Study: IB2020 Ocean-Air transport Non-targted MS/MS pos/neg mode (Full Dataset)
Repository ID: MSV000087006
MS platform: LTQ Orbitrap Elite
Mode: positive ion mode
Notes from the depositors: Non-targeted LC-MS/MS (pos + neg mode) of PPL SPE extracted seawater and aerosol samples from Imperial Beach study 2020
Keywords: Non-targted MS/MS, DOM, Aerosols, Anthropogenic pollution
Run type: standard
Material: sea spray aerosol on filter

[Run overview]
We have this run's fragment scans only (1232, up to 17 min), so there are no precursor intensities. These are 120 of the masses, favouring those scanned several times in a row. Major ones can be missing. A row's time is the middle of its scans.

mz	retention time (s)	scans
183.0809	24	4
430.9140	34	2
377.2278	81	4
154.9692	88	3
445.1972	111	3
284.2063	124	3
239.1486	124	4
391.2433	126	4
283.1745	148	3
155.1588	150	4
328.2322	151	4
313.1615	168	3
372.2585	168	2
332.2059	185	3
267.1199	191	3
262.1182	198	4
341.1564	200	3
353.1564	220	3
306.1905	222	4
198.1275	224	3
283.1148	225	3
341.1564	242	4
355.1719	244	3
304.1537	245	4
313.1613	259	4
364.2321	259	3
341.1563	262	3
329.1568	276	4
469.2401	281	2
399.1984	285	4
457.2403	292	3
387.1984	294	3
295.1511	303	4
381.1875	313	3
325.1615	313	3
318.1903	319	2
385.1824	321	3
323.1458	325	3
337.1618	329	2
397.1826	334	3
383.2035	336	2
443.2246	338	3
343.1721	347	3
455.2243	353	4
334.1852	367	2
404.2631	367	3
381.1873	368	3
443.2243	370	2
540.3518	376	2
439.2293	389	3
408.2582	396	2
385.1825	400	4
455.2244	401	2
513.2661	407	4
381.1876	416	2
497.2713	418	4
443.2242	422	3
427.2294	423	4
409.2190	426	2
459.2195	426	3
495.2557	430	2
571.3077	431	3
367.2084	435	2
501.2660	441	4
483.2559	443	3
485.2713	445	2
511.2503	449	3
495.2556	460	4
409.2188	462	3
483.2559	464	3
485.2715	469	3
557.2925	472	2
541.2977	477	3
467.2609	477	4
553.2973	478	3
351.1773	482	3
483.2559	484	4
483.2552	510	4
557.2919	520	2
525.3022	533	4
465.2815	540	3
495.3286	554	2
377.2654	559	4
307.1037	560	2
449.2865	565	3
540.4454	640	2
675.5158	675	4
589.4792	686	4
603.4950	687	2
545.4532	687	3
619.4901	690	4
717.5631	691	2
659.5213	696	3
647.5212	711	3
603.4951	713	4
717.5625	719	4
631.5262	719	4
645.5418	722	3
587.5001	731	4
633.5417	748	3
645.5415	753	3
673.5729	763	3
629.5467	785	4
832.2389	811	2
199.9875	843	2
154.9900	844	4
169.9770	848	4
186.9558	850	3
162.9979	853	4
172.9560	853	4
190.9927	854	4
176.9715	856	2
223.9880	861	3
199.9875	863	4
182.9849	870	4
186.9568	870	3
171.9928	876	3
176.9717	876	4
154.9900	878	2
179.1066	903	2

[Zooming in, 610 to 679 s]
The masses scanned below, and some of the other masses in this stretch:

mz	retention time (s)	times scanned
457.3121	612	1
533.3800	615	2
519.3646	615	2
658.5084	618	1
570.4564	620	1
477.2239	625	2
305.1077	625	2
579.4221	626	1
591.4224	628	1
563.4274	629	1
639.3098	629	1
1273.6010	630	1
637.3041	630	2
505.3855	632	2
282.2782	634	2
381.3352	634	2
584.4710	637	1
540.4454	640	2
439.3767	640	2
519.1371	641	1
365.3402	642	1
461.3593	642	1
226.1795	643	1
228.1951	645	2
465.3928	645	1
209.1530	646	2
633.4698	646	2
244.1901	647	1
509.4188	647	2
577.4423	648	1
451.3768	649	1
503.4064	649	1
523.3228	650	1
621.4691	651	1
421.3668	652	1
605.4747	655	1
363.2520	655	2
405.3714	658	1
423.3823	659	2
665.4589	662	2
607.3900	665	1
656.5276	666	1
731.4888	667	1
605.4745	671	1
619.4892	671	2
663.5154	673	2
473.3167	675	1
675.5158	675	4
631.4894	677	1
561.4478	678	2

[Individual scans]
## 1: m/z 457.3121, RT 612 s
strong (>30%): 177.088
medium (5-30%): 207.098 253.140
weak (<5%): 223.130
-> No annotation.

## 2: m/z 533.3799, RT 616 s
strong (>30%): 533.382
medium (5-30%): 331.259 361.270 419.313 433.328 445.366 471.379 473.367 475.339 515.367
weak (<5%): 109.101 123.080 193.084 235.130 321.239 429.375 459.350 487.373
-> Likely formula C30H54O6 ([M+Na]+, ion C30H54NaO6+). Estimated probability 0.81.
Assigned peaks:
533.382 C30H54NaO6+ (precursor)
515.367 C30H52NaO5+
487.373 C29H52NaO4+
471.379 C29H52NaO3+
445.366 C29H49O3+
361.270 C21H38NaO3+
331.259 C20H36NaO2+
321.239 C18H34NaO3+
235.130 C12H20NaO3+
193.084 C9H14NaO3+
123.080 C8H11O+
109.101 C8H13+

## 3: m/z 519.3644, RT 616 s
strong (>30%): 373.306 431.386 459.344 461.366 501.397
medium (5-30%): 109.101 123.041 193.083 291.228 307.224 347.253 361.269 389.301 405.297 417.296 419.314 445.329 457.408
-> Ion formula probably C29H52NaO6+. Estimated probability 0.65.
Assigned peaks:
419.314 C26H43O4+
417.296 C24H42NaO4+
389.301 C23H42NaO3+
373.306 C23H42NaO2+
361.269 C21H38NaO3+
347.253 C20H36NaO3+
291.228 C17H32NaO2+
193.083 C9H14NaO3+
109.101 C8H13+

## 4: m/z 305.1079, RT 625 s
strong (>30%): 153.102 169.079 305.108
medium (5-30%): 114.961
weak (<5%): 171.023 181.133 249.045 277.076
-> Best structure, with high confidence: diazinon, CCOP(=S)(OCC)Oc1cc(C)nc(C(C)C)n1 (C12H21N2O3PS, [M+H]+). Estimated probability 0.93.
Ranked candidates for C12H21N2O3PS [M+H]+:
0.93 diazinon, CCOP(=S)(OCC)Oc1cc(C)nc(C(C)C)n1
0.07 something else
Assigned peaks:
305.108 C12H22N2O3PS+ (precursor)
169.079 C8H13N2S+
114.961 H4O3PS+

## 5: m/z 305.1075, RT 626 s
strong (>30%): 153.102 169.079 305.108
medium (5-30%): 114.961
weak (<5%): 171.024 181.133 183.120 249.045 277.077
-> Best structure, with high confidence: diazinon, CCOP(=S)(OCC)Oc1cc(C)nc(C(C)C)n1 (C12H21N2O3PS, [M+H]+). Estimated probability 0.93. Class: Carboxylic acids and derivatives.
Ranked candidates for C12H21N2O3PS [M+H]+:
0.93 diazinon, CCOP(=S)(OCC)Oc1cc(C)nc(C(C)C)n1
0.07 something else
Assigned peaks:
305.108 C12H22N2O3PS+ (precursor)
169.079 C8H13N2S+
114.961 H4O3PS+

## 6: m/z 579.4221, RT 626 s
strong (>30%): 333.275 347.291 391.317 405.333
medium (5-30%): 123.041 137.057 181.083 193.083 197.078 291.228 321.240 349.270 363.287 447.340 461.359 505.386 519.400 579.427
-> Ion formula probably C32H60NaO7+. This ion alone may not settle the call. Estimated probability 0.60.
Assigned peaks:
579.427 C32H60NaO7+ (precursor)
519.400 C30H56NaO5+
405.333 C24H46NaO3+
391.317 C23H44NaO3+
363.287 C23H39O3+
349.270 C20H38NaO3+
347.291 C21H40NaO2+
333.275 C20H38NaO2+
321.240 C18H34NaO3+
291.228 C17H32NaO2+
197.078 C8H14NaO4+
193.083 C9H14NaO3+
181.083 C8H14NaO3+
137.057 C6H10NaO2+

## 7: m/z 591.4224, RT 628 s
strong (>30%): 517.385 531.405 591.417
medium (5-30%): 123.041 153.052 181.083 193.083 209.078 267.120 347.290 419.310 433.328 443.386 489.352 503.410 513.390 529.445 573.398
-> Unknown.

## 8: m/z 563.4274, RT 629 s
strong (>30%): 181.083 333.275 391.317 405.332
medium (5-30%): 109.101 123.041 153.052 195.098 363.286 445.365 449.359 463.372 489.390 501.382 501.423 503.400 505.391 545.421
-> Low-mass fragments fit 109.101 C8H13+.

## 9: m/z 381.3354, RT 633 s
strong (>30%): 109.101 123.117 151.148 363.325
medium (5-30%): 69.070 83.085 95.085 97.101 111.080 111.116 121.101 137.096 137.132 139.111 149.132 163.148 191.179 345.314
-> Level 3: related to FA 22:1, with +C2H2O (+42.0106 Da). That gives C24H44O3 ([M+H]+). The scaffold is a hypothesis.
Assigned peaks:
363.325 C24H43O2+
345.314 C24H41O+
191.179 C14H23+
163.148 C12H19+
151.148 C11H19+
149.132 C11H17+
139.111 C9H15O+
137.132 C10H17+
137.096 C9H13O+
123.117 C9H15+
121.101 C9H13+
111.116 C8H15+
111.080 C7H11O+
109.101 C8H13+
97.101 C7H13+
95.085 C7H11+
83.085 C6H11+
69.070 C5H9+

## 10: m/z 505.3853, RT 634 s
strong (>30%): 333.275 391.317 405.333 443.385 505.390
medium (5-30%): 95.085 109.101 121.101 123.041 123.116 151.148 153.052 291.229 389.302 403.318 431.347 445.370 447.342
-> Low-mass fragments fit 151.148 C11H19+, 123.116 C9H15+, 121.101 C9H13+, 109.101 C8H13+, 95.085 C7H11+.

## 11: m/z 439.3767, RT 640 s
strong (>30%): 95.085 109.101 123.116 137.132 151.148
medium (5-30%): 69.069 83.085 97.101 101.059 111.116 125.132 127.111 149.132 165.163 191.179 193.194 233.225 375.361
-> Likely formula C27H50O4 ([M+H]+, ion C27H51O4+). Estimated probability 0.81.
Assigned peaks:
375.361 C26H47O+
233.225 C17H29+
193.194 C14H25+
191.179 C14H23+
165.163 C12H21+
151.148 C11H19+
149.132 C11H17+
137.132 C10H17+
127.111 C8H15O+
125.132 C9H17+
123.116 C9H15+
111.116 C8H15+
109.101 C8H13+
101.059 C5H9O2+
97.101 C7H13+
95.085 C7H11+
83.085 C6H11+
69.069 C5H9+

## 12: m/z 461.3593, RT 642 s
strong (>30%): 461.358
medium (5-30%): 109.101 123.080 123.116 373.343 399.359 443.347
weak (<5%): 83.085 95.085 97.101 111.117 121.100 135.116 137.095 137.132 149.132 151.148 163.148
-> Appears at about the same time as scan 11, and the two masses fit one molecule, C27H50O4, as [M+H]+ there and [M+Na]+ here. Going by this scan only: Mass differences fit H2O to 443.347. Low-mass fragments fit 163.148 C12H19+, 151.148 C11H19+, 149.132 C11H17+, 137.132 C10H17+, 137.095 C9H13O+, 135.116 C10H15+, 123.116 C9H15+, 123.080 C8H11O+, 121.100 C9H13+, 111.117 C8H15+, 109.101 C8H13+, 97.101 C7H13+, 95.085 C7H11+, 83.085 C6H11+. Candidate ion formulas, none certain: C27H50NaO4+, score 0.37.

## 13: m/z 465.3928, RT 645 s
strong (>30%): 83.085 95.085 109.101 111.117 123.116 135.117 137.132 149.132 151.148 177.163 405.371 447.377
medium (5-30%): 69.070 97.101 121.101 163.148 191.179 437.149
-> Ion formula probably C29H53O4+. Estimated probability 0.79.
Assigned peaks:
405.371 C27H49O2+
191.179 C14H23+
177.163 C13H21+
163.148 C12H19+
151.148 C11H19+
149.132 C11H17+
137.132 C10H17+
135.117 C10H15+
123.116 C9H15+
121.101 C9H13+
111.117 C8H15+
109.101 C8H13+
97.101 C7H13+
95.085 C7H11+
83.085 C6H11+
69.070 C5H9+

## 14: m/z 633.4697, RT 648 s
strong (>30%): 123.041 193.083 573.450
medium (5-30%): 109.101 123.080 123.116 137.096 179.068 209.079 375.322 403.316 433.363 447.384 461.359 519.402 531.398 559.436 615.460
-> Mass differences fit H2O to 615.460. Low-mass fragments fit 137.096 C9H13O+, 123.116 C9H15+, 123.080 C8H11O+, 109.101 C8H13+.

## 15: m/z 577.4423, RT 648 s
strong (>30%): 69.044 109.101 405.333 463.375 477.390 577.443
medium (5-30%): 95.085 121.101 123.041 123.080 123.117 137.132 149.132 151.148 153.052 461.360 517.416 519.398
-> Ion formula probably C33H62NaO6+. Estimated probability 0.65.
Assigned peaks:
577.443 C33H62NaO6+ (precursor)
519.398 C30H56NaO5+
461.360 C27H50NaO4+
153.052 C6H10NaO3+
151.148 C11H19+
149.132 C11H17+
137.132 C10H17+
123.117 C9H15+
123.080 C8H11O+
121.101 C9H13+
109.101 C8H13+
95.085 C7H11+

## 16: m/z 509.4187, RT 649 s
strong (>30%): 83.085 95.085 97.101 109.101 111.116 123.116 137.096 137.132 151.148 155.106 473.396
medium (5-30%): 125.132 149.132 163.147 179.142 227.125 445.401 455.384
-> Ion formula probably C31H57O5+. Estimated probability 0.65.
Assigned peaks:
473.396 C31H53O3+
445.401 C30H53O2+
179.142 C12H19O+
163.147 C12H19+
155.106 C9H15O2+
151.148 C11H19+
149.132 C11H17+
137.132 C10H17+
137.096 C9H13O+
125.132 C9H17+
123.116 C9H15+
111.116 C8H15+
109.101 C8H13+
97.101 C7H13+
95.085 C7H11+
83.085 C6H11+

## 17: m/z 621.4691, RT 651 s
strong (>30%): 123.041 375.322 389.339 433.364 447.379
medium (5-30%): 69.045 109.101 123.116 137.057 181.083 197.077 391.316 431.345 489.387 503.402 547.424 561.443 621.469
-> Low-mass fragments fit 123.116 C9H15+, 109.101 C8H13+, 69.045 C3H5N2+.

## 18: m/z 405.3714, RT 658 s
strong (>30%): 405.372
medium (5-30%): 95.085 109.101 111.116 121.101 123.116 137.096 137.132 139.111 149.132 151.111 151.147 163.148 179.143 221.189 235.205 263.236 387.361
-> Ion formula probably C27H49O2+. Estimated probability 0.80.
Assigned peaks:
405.372 C27H49O2+ (precursor)
387.361 C27H47O+
263.236 C18H31O+
235.205 C16H27O+
221.189 C15H25O+
179.143 C12H19O+
163.148 C12H19+
151.147 C11H19+
151.111 C10H15O+
149.132 C11H17+
139.111 C9H15O+
137.132 C10H17+
137.096 C9H13O+
123.116 C9H15+
121.101 C9H13+
111.116 C8H15+
109.101 C8H13+
95.085 C7H11+

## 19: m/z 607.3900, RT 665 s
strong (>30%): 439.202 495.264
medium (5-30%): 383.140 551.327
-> Likely formula C38H55O4P ([M+H]+, ion C38H56O4P+). Estimated probability 0.88.
Ranked candidates for C38H55O4P [M+H]+:
0.16 CC(C)(C)c1ccc(OP(=O)(Oc2ccc(C(C)(C)C)cc2C(C)(C)C)Oc2ccc(C(C)(C)C)cc2C(C)(C)C)cc1 (in silico)
0.04 (2-tert-butylphenyl) bis(2,4-ditert-butylphenyl) phosphate, CC(C)(C)c1ccc(OP(=O)(Oc2ccccc2C(C)(C)C)Oc2ccc(C(C)(C)C)cc2C(C)(C)C)c(C(C)(C)C)c1
0.80 something else
Assigned peaks:
551.327 C34H48O4P+
495.264 C30H40O4P+
439.202 C26H32O4P+
383.140 C22H24O4P+

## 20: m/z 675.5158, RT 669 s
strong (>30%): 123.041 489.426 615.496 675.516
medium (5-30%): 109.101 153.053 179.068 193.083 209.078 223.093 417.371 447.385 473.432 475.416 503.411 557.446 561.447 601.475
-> Mass differences fit C2H4O2 to 615.496. Low-mass fragments fit 109.101 C8H13+.

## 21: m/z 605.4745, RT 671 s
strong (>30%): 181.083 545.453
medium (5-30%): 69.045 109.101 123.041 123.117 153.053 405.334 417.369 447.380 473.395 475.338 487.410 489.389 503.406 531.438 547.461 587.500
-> Mass differences fit C2H4O2 to 545.453. Low-mass fragments fit 123.117 C9H15+, 109.101 C8H13+, 69.045 C3H5N2+.

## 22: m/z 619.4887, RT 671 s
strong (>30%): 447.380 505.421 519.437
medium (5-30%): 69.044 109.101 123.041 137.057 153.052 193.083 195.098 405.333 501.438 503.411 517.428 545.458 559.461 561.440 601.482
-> Low-mass fragments fit 109.101 C8H13+, 69.044 C3H5N2+.

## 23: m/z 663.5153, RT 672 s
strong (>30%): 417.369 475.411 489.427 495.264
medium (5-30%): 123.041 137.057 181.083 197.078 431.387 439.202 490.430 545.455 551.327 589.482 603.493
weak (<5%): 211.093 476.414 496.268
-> Candidate ion formulas, none certain: C38H72NaO7+, score 0.14.

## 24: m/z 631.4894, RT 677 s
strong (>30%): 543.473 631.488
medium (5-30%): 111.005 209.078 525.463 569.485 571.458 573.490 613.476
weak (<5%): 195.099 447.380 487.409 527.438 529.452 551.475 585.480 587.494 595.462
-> Likely formula C37H68O6 ([M+Na]+, ion C37H68NaO6+). Estimated probability 0.77.
Assigned peaks:
631.488 C37H68NaO6+ (precursor)
613.476 C37H66NaO5+
487.409 C30H56NaO3+
209.078 C9H14NaO4+
195.099 C9H16NaO3+
111.005 C3H4NaO3+

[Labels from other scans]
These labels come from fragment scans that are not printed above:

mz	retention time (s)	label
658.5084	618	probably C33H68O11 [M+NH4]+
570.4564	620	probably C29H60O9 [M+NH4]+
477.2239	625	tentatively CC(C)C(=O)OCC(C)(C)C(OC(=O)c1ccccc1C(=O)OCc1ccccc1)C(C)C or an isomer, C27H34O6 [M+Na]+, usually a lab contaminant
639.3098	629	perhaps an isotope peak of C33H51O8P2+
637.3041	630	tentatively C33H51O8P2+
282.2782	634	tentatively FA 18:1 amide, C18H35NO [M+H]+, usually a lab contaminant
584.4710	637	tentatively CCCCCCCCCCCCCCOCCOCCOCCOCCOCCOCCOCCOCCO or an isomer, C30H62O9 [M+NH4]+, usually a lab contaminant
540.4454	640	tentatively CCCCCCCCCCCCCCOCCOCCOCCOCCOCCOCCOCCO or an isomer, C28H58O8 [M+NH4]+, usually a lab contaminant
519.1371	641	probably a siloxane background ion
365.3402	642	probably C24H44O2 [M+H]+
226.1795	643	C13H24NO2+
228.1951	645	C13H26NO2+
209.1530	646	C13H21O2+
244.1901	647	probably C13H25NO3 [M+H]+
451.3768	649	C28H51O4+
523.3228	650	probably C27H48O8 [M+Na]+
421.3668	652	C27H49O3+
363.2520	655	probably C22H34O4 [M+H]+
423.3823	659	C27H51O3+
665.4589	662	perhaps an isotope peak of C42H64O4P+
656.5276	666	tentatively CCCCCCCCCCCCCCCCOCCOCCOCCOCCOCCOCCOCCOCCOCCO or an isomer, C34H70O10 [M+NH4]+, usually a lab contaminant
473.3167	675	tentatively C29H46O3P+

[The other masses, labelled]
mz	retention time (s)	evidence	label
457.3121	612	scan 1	unlabelled
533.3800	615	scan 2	probably C30H54O6 [M+Na]+
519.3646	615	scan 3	tentatively C29H52NaO6+
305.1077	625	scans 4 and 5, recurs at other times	diazinon, C12H21N2O3PS [M+H]+ (perhaps background, or a peak's tail)
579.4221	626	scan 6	tentatively C32H60NaO7+
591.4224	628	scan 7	unlabelled
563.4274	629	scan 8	unlabelled
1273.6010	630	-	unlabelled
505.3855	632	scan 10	unlabelled
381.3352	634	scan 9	probably C24H44O3 [M+H]+
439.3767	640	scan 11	probably C27H50O4 [M+H]+
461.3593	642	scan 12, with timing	probably [M+Na]+ of the molecule that gives 439.3767 (C27H50O4)
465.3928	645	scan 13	tentatively C29H53O4+
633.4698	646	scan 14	unlabelled
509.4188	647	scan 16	tentatively C31H57O5+
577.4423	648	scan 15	tentatively C33H62NaO6+
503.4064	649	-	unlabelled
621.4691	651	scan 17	unlabelled
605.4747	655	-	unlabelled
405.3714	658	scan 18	tentatively C27H49O2+
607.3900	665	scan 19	probably C38H55O4P [M+H]+
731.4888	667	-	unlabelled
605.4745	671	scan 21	unlabelled
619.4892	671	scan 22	unlabelled
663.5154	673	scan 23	unlabelled
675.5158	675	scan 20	unlabelled
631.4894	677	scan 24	probably C37H68O6 [M+Na]+
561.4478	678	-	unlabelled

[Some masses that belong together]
- At 640 s, 2 masses probably come from one molecule, C27H50O4: 439.3767 [M+H]+ and 461.3593 [M+Na]+.